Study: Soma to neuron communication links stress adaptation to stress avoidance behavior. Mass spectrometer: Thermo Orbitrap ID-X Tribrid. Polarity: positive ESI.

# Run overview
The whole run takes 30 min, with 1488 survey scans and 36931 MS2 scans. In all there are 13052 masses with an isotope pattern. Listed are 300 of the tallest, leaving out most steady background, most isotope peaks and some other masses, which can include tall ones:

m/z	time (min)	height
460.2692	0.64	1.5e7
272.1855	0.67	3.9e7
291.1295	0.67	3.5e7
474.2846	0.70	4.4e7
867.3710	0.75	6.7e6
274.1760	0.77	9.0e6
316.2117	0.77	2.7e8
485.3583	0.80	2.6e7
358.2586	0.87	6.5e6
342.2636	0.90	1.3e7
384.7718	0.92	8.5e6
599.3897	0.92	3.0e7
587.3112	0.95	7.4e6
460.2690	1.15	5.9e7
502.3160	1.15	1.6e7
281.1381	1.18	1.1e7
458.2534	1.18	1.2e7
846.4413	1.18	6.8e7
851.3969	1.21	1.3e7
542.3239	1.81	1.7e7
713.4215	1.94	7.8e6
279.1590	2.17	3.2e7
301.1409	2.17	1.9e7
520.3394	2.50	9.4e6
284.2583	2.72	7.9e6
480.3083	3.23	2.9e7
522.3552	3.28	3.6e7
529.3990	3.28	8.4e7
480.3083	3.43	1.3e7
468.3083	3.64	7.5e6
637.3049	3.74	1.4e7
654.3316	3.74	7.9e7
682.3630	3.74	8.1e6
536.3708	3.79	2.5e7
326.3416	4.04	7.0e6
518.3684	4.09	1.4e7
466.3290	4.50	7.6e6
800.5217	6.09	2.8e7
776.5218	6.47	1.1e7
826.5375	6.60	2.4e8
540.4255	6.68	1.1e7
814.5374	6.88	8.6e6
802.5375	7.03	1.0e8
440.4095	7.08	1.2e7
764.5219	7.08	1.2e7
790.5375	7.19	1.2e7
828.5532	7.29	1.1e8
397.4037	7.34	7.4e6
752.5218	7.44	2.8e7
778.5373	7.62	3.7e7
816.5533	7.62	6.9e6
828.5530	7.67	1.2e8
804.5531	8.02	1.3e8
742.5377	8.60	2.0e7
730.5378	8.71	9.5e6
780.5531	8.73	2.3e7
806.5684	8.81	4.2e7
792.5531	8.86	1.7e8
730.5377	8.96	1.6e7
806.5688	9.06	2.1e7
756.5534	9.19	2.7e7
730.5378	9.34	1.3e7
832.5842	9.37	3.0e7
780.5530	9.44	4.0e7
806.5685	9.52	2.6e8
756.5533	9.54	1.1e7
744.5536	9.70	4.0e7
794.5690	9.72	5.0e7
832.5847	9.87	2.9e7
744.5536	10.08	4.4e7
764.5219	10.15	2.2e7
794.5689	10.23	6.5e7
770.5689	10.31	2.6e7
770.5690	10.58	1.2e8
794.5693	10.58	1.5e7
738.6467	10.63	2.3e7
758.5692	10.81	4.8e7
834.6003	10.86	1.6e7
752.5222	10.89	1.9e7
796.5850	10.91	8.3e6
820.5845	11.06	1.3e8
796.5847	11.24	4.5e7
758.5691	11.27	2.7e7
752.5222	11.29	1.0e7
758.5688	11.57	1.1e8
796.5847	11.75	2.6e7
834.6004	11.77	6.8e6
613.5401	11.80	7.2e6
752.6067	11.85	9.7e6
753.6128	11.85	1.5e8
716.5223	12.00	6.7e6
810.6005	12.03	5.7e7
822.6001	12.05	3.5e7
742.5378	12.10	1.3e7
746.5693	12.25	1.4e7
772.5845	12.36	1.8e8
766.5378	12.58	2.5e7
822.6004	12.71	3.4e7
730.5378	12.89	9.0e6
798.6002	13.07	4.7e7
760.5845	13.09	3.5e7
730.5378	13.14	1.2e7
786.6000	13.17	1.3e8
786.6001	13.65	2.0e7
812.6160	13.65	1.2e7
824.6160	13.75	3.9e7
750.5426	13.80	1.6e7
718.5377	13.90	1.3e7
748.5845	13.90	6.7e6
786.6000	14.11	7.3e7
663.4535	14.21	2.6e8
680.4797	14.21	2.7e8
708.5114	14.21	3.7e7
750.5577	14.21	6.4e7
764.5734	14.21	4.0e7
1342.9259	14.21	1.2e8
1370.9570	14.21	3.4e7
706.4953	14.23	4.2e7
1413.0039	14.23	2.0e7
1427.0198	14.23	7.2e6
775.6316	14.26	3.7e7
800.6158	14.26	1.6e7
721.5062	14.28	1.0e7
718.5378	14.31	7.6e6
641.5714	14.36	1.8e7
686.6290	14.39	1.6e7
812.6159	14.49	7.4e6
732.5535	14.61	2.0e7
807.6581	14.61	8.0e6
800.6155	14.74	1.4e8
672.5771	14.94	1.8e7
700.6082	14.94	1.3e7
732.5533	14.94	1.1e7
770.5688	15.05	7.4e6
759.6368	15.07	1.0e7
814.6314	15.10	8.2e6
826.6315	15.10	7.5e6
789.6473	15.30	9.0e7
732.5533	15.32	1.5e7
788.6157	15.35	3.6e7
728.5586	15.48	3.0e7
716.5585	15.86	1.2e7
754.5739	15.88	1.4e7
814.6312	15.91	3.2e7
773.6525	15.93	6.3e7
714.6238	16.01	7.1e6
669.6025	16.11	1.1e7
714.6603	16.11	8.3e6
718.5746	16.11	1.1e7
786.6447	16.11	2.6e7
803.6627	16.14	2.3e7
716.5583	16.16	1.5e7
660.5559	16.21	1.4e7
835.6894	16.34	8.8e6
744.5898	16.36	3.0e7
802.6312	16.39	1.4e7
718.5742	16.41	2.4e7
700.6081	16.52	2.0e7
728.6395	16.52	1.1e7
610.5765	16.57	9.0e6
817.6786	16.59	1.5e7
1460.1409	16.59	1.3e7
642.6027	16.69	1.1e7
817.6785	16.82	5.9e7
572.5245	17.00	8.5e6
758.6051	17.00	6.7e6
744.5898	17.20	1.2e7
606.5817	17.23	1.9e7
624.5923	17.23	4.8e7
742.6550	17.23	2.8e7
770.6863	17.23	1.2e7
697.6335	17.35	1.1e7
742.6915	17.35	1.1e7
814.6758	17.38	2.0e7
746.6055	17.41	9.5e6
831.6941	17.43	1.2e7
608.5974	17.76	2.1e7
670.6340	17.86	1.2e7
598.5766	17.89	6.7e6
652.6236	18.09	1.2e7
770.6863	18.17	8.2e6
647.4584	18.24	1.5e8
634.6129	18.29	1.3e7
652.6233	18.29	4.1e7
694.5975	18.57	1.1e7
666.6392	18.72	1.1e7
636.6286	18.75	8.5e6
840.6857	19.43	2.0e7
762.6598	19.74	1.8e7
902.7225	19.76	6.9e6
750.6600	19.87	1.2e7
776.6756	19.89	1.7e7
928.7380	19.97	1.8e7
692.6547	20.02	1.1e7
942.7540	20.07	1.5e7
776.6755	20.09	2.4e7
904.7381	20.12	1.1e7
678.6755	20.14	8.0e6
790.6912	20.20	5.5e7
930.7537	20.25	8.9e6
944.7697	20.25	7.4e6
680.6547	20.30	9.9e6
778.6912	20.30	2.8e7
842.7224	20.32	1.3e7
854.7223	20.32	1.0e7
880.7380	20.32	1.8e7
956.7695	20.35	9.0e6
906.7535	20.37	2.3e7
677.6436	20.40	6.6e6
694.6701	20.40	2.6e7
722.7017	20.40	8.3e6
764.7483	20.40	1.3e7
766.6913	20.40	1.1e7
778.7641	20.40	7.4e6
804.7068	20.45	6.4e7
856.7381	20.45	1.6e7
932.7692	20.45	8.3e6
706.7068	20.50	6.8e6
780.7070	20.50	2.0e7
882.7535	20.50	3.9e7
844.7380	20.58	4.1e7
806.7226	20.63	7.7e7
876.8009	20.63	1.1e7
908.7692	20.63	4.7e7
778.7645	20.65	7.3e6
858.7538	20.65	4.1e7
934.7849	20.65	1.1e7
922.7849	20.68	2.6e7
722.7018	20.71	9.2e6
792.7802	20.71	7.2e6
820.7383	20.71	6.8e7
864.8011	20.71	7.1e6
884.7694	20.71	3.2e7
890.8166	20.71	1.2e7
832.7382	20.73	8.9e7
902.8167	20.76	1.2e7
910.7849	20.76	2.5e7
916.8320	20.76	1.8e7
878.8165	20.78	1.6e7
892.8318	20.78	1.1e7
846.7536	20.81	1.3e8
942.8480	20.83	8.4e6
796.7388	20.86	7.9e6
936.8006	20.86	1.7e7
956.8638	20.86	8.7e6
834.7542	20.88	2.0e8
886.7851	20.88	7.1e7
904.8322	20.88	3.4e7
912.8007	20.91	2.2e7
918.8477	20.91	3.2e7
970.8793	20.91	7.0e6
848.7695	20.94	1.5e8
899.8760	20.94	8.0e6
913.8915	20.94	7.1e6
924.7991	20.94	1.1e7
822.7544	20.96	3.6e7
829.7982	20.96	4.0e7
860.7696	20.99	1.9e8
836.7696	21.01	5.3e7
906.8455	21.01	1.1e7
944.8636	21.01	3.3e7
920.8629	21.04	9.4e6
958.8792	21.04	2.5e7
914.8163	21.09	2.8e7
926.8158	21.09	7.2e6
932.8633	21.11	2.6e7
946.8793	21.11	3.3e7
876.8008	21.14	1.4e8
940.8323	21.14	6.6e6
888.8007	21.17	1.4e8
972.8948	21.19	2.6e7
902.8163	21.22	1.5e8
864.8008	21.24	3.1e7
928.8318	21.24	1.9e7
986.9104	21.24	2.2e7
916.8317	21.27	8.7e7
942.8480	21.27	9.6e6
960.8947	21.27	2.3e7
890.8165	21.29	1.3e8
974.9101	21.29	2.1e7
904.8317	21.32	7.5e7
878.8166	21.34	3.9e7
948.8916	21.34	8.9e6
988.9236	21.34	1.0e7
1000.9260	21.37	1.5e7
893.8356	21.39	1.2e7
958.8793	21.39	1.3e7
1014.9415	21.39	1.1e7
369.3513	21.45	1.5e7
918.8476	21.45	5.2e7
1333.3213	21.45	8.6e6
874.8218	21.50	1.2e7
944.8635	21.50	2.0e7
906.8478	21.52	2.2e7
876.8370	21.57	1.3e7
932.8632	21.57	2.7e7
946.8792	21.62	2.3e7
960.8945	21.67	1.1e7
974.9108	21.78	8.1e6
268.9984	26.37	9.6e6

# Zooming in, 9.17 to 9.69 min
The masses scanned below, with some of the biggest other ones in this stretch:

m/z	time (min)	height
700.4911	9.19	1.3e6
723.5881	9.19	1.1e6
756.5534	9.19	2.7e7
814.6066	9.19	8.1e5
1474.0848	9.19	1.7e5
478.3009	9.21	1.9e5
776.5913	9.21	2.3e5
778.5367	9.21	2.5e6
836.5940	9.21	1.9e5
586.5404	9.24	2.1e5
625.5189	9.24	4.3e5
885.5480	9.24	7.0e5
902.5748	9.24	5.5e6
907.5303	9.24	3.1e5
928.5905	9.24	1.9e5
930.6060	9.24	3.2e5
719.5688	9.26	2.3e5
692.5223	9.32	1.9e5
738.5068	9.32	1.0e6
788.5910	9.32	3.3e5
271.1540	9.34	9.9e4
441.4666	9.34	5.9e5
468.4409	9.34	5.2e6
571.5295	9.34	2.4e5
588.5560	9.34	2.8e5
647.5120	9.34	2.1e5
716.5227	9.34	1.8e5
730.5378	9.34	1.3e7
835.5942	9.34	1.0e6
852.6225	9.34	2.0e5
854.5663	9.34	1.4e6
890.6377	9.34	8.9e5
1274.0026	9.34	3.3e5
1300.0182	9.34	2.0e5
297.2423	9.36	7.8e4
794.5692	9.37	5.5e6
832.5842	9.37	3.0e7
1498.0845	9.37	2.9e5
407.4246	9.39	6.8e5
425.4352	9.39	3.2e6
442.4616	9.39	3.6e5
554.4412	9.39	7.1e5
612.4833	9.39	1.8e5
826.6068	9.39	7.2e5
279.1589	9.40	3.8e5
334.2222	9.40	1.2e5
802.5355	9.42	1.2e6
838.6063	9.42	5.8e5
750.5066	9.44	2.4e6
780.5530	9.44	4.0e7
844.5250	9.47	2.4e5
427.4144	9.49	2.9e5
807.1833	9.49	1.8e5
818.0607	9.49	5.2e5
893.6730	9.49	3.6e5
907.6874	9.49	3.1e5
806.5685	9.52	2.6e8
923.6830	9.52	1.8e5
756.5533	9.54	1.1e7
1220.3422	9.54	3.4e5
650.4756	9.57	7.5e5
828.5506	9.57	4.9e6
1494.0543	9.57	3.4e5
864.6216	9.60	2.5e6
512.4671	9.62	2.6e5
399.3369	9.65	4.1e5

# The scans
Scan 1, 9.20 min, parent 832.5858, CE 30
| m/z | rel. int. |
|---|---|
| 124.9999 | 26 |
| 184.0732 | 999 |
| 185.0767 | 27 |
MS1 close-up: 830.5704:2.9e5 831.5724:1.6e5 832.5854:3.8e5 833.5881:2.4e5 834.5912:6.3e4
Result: C48H83NO8P+; most likely C48H82NO8P as [M+H]+. No structure assigned. Confidence 0.99. Class: Glycerophospholipids.
Assigned peaks:
- 184.0732 C5H15NO4P+

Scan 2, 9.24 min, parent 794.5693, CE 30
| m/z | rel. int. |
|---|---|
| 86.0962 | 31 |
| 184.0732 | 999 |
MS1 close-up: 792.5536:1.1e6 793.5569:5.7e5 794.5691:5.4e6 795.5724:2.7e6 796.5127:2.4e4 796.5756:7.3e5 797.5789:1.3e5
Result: C45H81NO8P+; most likely C45H80NO8P as [M+H]+. No structure assigned. Confidence 1.00.
Assigned peaks:
- 184.0732 C5H15NO4P+

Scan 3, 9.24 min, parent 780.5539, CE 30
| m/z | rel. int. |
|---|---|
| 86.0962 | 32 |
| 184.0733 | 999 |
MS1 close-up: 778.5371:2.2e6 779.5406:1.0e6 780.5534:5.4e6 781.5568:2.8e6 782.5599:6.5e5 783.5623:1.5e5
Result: C44H79NO8P+; most likely C44H78NO8P as [M+H]+. No structure assigned. Confidence 1.00.
Assigned peaks:
- 184.0733 C5H15NO4P+

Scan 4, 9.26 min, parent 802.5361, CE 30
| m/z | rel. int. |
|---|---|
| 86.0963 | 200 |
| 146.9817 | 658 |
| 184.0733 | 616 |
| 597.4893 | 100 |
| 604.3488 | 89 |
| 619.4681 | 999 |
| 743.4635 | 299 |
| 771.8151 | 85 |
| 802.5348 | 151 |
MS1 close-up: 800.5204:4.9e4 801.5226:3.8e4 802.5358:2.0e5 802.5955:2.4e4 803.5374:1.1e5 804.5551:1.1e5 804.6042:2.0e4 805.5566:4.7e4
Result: Appears at about the same time as scan 3, and together they fit one molecule, C44H78NO8P, as [M+H]+ there and [M+Na]+ here. So this ion is probably C44H78NNaO8P+.
Assigned peaks:
- 86.0963 C5H12N+
- 146.9817 C2H5NaO4P+
- 802.5348 precursor

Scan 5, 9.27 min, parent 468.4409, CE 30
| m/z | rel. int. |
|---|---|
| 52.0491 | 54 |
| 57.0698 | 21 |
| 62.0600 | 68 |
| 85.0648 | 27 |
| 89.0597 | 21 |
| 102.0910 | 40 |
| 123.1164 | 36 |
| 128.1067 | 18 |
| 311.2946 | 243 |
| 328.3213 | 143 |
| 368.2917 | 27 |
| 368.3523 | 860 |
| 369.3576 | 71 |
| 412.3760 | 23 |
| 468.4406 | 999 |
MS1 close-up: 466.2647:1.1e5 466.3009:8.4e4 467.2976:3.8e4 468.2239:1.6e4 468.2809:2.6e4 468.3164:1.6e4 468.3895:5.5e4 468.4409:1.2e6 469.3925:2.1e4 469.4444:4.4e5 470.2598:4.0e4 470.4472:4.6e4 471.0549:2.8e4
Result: Likely CCCCCCCCCCCCCCCCCC(=O)OCCN1C(C)(C)CC(O)CC1(C)C or a close isomer (C29H57NO3, [M+H]+). Confidence 0.70.
Assigned peaks:
- 62.0600 C2H8NO+
- 102.0910 C5H12NO+
- 123.1164 C9H15+
- 311.2946 C20H39O2+
- 328.3213 C20H42NO2+
- 368.3523 C23H46NO2+
- 468.4406 precursor

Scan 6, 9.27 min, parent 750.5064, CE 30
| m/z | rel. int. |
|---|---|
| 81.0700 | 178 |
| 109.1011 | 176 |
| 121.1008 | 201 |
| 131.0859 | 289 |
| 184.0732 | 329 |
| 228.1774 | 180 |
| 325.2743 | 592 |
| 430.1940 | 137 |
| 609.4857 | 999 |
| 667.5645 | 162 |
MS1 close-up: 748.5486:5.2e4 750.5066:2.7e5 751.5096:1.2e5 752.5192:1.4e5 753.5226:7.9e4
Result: Composition C42H73NO8P+; not identified further. Confidence 0.99.
Assigned peaks:
- 81.0700 C6H9+
- 109.1011 C8H13+
- 121.1008 C9H13+
- 131.0859 C10H11+
- 184.0732 C5H15NO4P+
- 609.4857 C40H65O4+

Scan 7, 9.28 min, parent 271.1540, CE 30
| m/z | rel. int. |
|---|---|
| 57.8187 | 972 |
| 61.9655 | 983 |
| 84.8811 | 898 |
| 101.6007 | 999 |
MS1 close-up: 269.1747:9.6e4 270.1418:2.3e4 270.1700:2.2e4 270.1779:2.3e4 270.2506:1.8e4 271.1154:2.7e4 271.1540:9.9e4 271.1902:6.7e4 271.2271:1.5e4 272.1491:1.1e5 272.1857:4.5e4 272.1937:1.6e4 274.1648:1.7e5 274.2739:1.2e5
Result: Best ion formula, uncertain: C14H23O5+. Another ion of the same compound would help confirm this. Much of the strong signal is not assigned to this ion. The spectrum may be mixed.

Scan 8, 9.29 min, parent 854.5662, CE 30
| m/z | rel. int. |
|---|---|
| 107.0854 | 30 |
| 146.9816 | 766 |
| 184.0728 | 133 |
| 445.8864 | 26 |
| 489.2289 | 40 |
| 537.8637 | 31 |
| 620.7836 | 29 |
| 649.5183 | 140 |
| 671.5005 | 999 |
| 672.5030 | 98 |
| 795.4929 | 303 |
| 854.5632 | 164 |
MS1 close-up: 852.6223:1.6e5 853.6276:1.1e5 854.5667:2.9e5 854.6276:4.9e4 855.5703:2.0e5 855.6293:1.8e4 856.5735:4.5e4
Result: Appears at about the same time as scan 1, and the two masses fit one molecule, C48H82NO8P, as [M+H]+ there and [M+Na]+ here. That would make the ion C48H82NNaO8P+.
Assigned peaks:
- 146.9816 C2H5NaO4P+
- 649.5183 C43H69O4+
- 795.4929 C45H73NaO8P+ loss of C3H9N
- 854.5632 precursor

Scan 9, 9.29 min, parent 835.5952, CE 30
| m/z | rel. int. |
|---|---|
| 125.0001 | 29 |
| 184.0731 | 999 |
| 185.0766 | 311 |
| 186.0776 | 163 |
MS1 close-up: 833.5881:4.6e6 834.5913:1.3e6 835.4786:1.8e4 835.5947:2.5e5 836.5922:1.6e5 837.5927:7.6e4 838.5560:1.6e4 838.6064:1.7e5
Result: Best ion formula, uncertain: C47H84N2O8P+.
Assigned peaks:
- 184.0731 C5H15NO4P+

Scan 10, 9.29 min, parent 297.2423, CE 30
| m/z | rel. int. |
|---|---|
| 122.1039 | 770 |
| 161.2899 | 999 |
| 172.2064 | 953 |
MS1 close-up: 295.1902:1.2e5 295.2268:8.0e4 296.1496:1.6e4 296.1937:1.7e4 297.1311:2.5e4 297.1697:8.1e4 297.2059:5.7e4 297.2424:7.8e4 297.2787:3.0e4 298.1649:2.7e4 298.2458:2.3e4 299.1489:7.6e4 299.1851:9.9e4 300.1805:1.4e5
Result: Best ion formula, uncertain: C18H33O3+. A better scan would help confirm this. Much of the strong signal is not assigned to this ion. The spectrum may be mixed.

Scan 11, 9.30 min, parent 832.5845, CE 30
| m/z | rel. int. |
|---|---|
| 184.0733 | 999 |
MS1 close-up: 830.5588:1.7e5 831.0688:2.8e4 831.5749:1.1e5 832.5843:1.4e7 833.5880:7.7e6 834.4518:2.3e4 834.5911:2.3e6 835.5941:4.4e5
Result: C48H83NO8P+; most likely C48H82NO8P as [M+H]+. No structure assigned. Confidence 0.99.
Assigned peaks:
- 184.0733 C5H15NO4P+

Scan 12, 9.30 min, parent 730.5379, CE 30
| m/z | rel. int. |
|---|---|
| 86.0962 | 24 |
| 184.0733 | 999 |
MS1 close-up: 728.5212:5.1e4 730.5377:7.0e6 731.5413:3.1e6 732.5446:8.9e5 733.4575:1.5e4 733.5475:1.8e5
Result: Composition C40H77NO8P+; not identified further. Confidence 1.00.
Assigned peaks:
- 184.0733 C5H15NO4P+

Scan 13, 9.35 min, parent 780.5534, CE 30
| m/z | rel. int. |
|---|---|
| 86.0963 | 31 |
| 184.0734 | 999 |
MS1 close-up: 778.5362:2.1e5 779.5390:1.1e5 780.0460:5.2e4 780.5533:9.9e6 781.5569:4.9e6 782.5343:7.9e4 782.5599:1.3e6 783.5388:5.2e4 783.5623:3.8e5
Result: C44H79NO8P+; most likely C44H78NO8P as [M+H]+. No structure assigned. Confidence 1.00. Class: Glycerophospholipids.
Assigned peaks:
- 184.0734 C5H15NO4P+

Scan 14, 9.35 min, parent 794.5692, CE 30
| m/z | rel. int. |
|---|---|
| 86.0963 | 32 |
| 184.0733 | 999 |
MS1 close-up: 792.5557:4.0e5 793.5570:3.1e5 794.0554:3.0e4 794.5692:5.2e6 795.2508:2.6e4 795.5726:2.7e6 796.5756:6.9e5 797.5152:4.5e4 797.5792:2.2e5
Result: C45H81NO8P+; most likely C45H80NO8P as [M+H]+. No structure assigned. Confidence 1.00.
Assigned peaks:
- 184.0733 C5H15NO4P+

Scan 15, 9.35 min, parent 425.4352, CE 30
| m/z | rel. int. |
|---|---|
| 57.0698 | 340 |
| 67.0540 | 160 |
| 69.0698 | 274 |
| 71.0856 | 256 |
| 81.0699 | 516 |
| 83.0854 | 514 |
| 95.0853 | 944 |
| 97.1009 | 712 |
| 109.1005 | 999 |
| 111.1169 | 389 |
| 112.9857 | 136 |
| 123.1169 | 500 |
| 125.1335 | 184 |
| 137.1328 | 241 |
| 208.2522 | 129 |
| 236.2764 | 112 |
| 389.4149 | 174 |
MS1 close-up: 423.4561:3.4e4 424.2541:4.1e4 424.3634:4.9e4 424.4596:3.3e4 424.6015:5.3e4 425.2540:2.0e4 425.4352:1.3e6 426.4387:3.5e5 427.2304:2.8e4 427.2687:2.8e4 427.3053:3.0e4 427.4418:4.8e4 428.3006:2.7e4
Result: C28H57O2+; most likely C28H56O2 as [M+H]+. No structure assigned. Confidence 0.88. Class: Fatty Acyls.
Ranked candidates for C28H56O2 [M+H]+:
- 5% octacos-11-ene-1,28-diol, OCCCCCCCCCCC=CCCCCCCCCCCCCCCCCO
- 4% 16-hydroxy-26-methylheptacosan-2-one, CC(=O)CCCCCCCCCCCCCC(O)CCCCCCCCCC(C)C
- 4% octacos-10-ene-1,12-diol, CCCCCCCCCCCCCCCCC(O)C=CCCCCCCCCCO
- 3% 5-hydroxyoctacosan-9-one, CCCCCCCCCCCCCCCCCCCC(=O)CCCC(O)CCCC
- 84% something else
Assigned peaks:
- 57.0698 C4H9+
- 67.0540 C5H7+
- 69.0698 C5H9+
- 71.0856 C5H11+
- 81.0699 C6H9+
- 83.0854 C6H11+
- 95.0853 C7H11+
- 97.1009 C7H13+
- 109.1005 C8H13+
- 111.1169 C8H15+
- 123.1169 C9H15+
- 137.1328 C10H17+

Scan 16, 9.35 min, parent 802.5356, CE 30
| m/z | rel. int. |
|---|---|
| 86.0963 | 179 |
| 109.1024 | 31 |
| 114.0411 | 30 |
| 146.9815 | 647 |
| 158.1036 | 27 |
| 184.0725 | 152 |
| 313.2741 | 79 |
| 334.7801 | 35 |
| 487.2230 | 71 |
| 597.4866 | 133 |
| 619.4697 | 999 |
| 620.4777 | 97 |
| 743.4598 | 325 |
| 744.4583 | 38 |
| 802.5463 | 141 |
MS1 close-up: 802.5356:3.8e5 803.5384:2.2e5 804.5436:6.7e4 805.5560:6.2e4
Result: Comes out with scan 3, and together they fit one molecule, C44H78NO8P, as [M+H]+ there and [M+Na]+ here. The ion is then C44H78NNaO8P+.
Assigned peaks:
- 86.0963 C5H12N+
- 146.9815 C2H5NaO4P+
- 597.4866 C39H65O4+
- 743.4598 C41H69NaO8P+ loss of C3H9N

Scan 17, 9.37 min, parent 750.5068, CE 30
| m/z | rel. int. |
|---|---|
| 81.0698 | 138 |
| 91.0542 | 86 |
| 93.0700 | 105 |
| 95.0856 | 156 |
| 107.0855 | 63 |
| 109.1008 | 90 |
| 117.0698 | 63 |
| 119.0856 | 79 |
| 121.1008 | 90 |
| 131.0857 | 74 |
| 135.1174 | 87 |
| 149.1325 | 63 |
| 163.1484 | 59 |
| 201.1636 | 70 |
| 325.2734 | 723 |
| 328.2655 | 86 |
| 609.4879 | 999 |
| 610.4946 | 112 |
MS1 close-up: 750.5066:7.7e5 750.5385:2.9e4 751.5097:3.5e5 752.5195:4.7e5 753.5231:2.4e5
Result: Level 3: PE 37:6 | C42H72NO8P | [M+H]+.
Assigned peaks:
- 81.0698 C6H9+
- 91.0542 C7H7+
- 93.0700 C7H9+
- 95.0856 C7H11+
- 107.0855 C8H11+
- 109.1008 C8H13+
- 117.0698 C9H9+
- 119.0856 C9H11+
- 121.1008 C9H13+
- 131.0857 C10H11+
- 135.1174 C10H15+
- 149.1325 C11H17+
- 163.1484 C12H19+
- 201.1636 C15H21+
- 325.2734 C20H37O3+
- 609.4879 C40H65O4+
- 610.4946 C36H69NO4P+

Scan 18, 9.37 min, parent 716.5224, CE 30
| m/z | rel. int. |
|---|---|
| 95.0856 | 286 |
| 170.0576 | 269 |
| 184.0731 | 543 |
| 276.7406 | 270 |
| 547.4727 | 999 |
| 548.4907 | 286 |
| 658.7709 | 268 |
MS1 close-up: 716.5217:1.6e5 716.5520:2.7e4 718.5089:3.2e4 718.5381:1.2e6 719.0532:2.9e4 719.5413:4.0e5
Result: Composition C39H75NO8P+; not identified further. Confidence 0.99. Class: Glycerophospholipids.
Assigned peaks:
- 95.0856 C7H11+
- 170.0576 C4H13NO4P+
- 184.0731 C5H15NO4P+

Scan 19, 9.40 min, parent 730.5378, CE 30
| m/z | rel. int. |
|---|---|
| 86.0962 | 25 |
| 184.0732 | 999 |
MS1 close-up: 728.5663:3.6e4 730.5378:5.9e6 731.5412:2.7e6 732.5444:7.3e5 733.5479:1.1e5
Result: Composition C40H77NO8P+; not identified further. Confidence 1.00. Class: Glycerophospholipids.
Assigned peaks:
- 184.0732 C5H15NO4P+

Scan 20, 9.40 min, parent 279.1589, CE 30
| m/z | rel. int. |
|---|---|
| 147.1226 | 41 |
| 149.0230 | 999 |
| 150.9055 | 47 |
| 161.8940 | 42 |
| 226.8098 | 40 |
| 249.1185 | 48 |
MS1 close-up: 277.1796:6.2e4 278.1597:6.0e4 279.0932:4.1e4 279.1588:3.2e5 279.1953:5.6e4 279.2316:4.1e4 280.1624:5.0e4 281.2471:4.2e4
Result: C16H23O4+; most likely C16H22O4 as [M+H]+. No structure assigned. Confidence 0.95. Class: Benzene and substituted derivatives.
Assigned peaks:
- 149.0230 C8H5O3+

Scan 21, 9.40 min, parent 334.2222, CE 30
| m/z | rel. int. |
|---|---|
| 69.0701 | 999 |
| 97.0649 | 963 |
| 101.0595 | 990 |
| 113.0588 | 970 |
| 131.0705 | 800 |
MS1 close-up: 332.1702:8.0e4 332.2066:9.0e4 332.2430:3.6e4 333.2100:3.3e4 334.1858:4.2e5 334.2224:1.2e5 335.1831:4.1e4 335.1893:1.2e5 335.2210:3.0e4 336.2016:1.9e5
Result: Composition C16H32NO6+; not identified further. Confidence 0.94.
Assigned peaks:
- 69.0701 C5H9+
- 97.0649 C6H9O+
- 101.0595 C5H9O2+
- 113.0588 C6H9O2+
- 131.0705 C6H11O3+

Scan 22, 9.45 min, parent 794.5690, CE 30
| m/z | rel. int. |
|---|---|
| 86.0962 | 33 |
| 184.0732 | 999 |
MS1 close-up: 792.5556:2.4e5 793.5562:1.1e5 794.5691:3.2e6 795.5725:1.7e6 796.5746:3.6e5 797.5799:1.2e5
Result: C45H81NO8P+; most likely C45H80NO8P as [M+H]+. No structure assigned. Confidence 1.00. Class: Glycerophospholipids.
Assigned peaks:
- 184.0732 C5H15NO4P+

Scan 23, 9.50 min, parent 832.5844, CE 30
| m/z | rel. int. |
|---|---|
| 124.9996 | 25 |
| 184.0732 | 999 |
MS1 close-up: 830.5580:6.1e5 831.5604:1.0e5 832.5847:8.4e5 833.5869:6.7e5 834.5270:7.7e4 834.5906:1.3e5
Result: C48H83NO8P+; most likely C48H82NO8P as [M+H]+. No structure assigned. Confidence 0.99. Class: Glycerophospholipids.
Assigned peaks:
- 184.0732 C5H15NO4P+

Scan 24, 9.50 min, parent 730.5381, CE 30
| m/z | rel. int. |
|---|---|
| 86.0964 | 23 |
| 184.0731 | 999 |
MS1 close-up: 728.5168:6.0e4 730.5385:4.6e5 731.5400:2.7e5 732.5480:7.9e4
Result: [M+H]+ of PC 32:2, C40H76NO8P (rule-based lipid annotation).
Assigned peaks:
- 184.0731 C5H15NO4P+

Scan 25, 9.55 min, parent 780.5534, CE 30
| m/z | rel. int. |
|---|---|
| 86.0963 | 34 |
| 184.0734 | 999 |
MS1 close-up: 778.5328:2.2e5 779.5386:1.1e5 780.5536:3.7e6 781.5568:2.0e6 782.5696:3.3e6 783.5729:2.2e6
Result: C44H79NO8P+; most likely C44H78NO8P as [M+H]+. No structure assigned. Confidence 1.00. Class: Glycerophospholipids.
Assigned peaks:
- 184.0734 C5H15NO4P+

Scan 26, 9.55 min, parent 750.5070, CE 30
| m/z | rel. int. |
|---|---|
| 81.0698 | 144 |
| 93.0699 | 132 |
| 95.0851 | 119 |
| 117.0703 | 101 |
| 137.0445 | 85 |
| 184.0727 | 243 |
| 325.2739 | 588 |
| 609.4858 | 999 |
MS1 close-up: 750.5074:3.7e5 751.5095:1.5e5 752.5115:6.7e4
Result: Composition C42H73NO8P+; not identified further. Confidence 1.00. Class: Glycerophospholipids.
Assigned peaks:
- 81.0698 C6H9+
- 93.0699 C7H9+
- 95.0851 C7H11+
- 117.0703 C9H9+
- 137.0445 C4H9O5+
- 184.0727 C5H15NO4P+
- 325.2739 C20H37O3+
- 609.4858 C40H65O4+

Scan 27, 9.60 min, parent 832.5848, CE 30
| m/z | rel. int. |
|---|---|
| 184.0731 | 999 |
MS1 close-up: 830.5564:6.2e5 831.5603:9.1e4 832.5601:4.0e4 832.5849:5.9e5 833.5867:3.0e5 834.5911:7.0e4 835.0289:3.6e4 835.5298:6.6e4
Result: C48H83NO8P+; most likely C48H82NO8P as [M+H]+. No structure assigned. Confidence 0.99. Class: Glycerophospholipids.
Assigned peaks:
- 184.0731 C5H15NO4P+

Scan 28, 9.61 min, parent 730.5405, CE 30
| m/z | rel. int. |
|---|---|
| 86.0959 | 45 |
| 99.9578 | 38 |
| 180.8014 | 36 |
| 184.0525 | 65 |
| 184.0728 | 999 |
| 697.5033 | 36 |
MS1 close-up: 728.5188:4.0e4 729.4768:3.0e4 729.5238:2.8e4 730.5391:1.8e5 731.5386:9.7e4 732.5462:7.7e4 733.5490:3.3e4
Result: phosphatidylcholine; PC 32:2; C40H76NO8P; [M+H]+.
Assigned peaks:
- 86.0959 C5H12N+
- 184.0728 C5H15NO4P+

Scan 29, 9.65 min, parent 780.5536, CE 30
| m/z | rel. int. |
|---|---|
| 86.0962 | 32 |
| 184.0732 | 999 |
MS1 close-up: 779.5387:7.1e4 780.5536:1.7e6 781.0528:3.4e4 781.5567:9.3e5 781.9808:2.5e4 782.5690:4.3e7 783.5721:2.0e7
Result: C44H79NO8P+; most likely C44H78NO8P as [M+H]+. No structure assigned. Confidence 1.00. Class: Glycerophospholipids.
Assigned peaks:
- 184.0732 C5H15NO4P+

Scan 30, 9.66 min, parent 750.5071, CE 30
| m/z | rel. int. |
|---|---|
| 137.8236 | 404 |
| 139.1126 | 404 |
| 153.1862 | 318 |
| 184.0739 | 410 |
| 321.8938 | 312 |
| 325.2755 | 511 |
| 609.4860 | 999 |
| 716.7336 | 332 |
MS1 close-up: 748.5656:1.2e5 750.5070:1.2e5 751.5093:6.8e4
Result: Best ion formula, uncertain: C42H73NO8P+. Confidence 0.73.
Assigned peaks:
- 184.0739 C5H15NO4P+
- 325.2755 C23H35N+•
- 609.4860 C40H65O4+

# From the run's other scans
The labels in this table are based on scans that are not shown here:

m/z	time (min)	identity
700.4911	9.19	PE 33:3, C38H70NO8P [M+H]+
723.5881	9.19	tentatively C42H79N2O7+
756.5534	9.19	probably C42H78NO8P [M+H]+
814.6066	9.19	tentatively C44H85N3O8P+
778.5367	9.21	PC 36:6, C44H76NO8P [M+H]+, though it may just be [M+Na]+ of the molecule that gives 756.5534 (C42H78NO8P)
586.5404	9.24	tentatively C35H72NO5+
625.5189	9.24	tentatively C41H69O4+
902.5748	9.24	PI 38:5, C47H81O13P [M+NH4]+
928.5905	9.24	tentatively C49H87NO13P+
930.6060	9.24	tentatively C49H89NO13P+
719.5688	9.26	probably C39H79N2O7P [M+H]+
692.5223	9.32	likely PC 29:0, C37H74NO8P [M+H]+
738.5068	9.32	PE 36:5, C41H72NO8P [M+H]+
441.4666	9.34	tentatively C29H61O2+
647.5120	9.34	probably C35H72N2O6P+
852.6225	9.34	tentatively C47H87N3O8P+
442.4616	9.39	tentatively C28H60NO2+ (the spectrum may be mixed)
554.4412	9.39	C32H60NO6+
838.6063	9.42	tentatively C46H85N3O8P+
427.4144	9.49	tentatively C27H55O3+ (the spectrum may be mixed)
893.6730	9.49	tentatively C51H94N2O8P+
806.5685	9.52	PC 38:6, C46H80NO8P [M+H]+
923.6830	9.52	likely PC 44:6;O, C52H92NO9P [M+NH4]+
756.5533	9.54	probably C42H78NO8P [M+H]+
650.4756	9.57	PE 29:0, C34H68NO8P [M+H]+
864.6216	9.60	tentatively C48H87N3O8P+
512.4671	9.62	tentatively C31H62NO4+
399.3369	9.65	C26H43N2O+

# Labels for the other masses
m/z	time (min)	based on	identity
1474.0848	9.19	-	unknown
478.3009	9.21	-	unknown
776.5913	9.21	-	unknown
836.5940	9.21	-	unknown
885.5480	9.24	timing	probably [M+H]+ of the molecule that gives 902.5748 (PI 38:5)
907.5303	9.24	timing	probably [M+Na]+ of the molecule that gives 902.5748 (PI 38:5)
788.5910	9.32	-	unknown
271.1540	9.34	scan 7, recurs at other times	tentatively C14H23O5+ (the spectrum may be mixed) (perhaps background, or a peak's tail)
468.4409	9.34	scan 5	likely CCCCCCCCCCCCCCCCCC(=O)OCCN1C(C)(C)CC(O)CC1(C)C or an isomer, C29H57NO3 [M+H]+, usually a lab contaminant
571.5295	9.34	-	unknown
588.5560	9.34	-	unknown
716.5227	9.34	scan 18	C39H75NO8P+
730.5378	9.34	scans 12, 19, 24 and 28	PC 32:2, C40H76NO8P [M+H]+
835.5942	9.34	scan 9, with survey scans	probably an isotope peak of 832.5842, and not the ion that its scan alone suggests
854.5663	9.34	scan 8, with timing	probably [M+Na]+ of the molecule that gives 832.5842 (C48H82NO8P)
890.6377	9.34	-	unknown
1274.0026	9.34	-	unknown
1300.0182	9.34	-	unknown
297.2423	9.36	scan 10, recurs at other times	tentatively C18H33O3+ (the spectrum may be mixed) (perhaps background, or a peak's tail)
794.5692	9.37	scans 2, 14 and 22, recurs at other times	probably C45H80NO8P [M+H]+ (perhaps background, or a peak's tail)
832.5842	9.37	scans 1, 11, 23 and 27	probably C48H82NO8P [M+H]+
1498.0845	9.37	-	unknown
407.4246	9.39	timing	probably [M+H-H2O]+ of the molecule that gives 425.4352 (C28H56O2)
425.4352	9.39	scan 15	probably C28H56O2 [M+H]+
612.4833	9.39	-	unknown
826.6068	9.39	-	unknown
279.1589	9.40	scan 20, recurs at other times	probably C16H22O4 [M+H]+ (perhaps background, or a peak's tail)
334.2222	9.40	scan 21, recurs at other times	C16H32NO6+ (perhaps background, or a peak's tail)
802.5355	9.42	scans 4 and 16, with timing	probably [M+Na]+ of the molecule that gives 780.5530 (C44H78NO8P)
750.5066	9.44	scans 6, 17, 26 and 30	PE 37:6, C42H72NO8P [M+H]+
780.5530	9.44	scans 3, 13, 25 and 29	probably C44H78NO8P [M+H]+
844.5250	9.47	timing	probably [M+K]+ of the molecule that gives 806.5685 (PC 38:6)
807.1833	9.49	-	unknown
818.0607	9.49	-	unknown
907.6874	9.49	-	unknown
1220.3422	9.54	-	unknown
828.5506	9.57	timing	probably [M+Na]+ of the molecule that gives 806.5685 (PC 38:6)
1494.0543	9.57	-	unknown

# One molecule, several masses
- At 9.24 min, 3 masses probably come from one molecule, PI 38:5 (C47H81O13P): 902.5748 [M+NH4]+, 885.5480 [M+H]+ and 907.5303 [M+Na]+.
- At 9.37 min, 2 masses probably come from one molecule, C48H82NO8P: 832.5842 [M+H]+ and 854.5663 [M+Na]+.
- At 9.39 min, 2 masses probably come from one molecule, C28H56O2: 425.4352 [M+H]+ and 407.4246 [M+H-H2O]+.
- At 9.44 min, 2 masses probably come from one molecule, C44H78NO8P: 780.5530 [M+H]+ and 802.5355 [M+Na]+.
- At 9.52 min, 3 masses probably come from one molecule, PC 38:6 (C46H80NO8P): 806.5685 [M+H]+, 828.5506 [M+Na]+ and 844.5250 [M+K]+.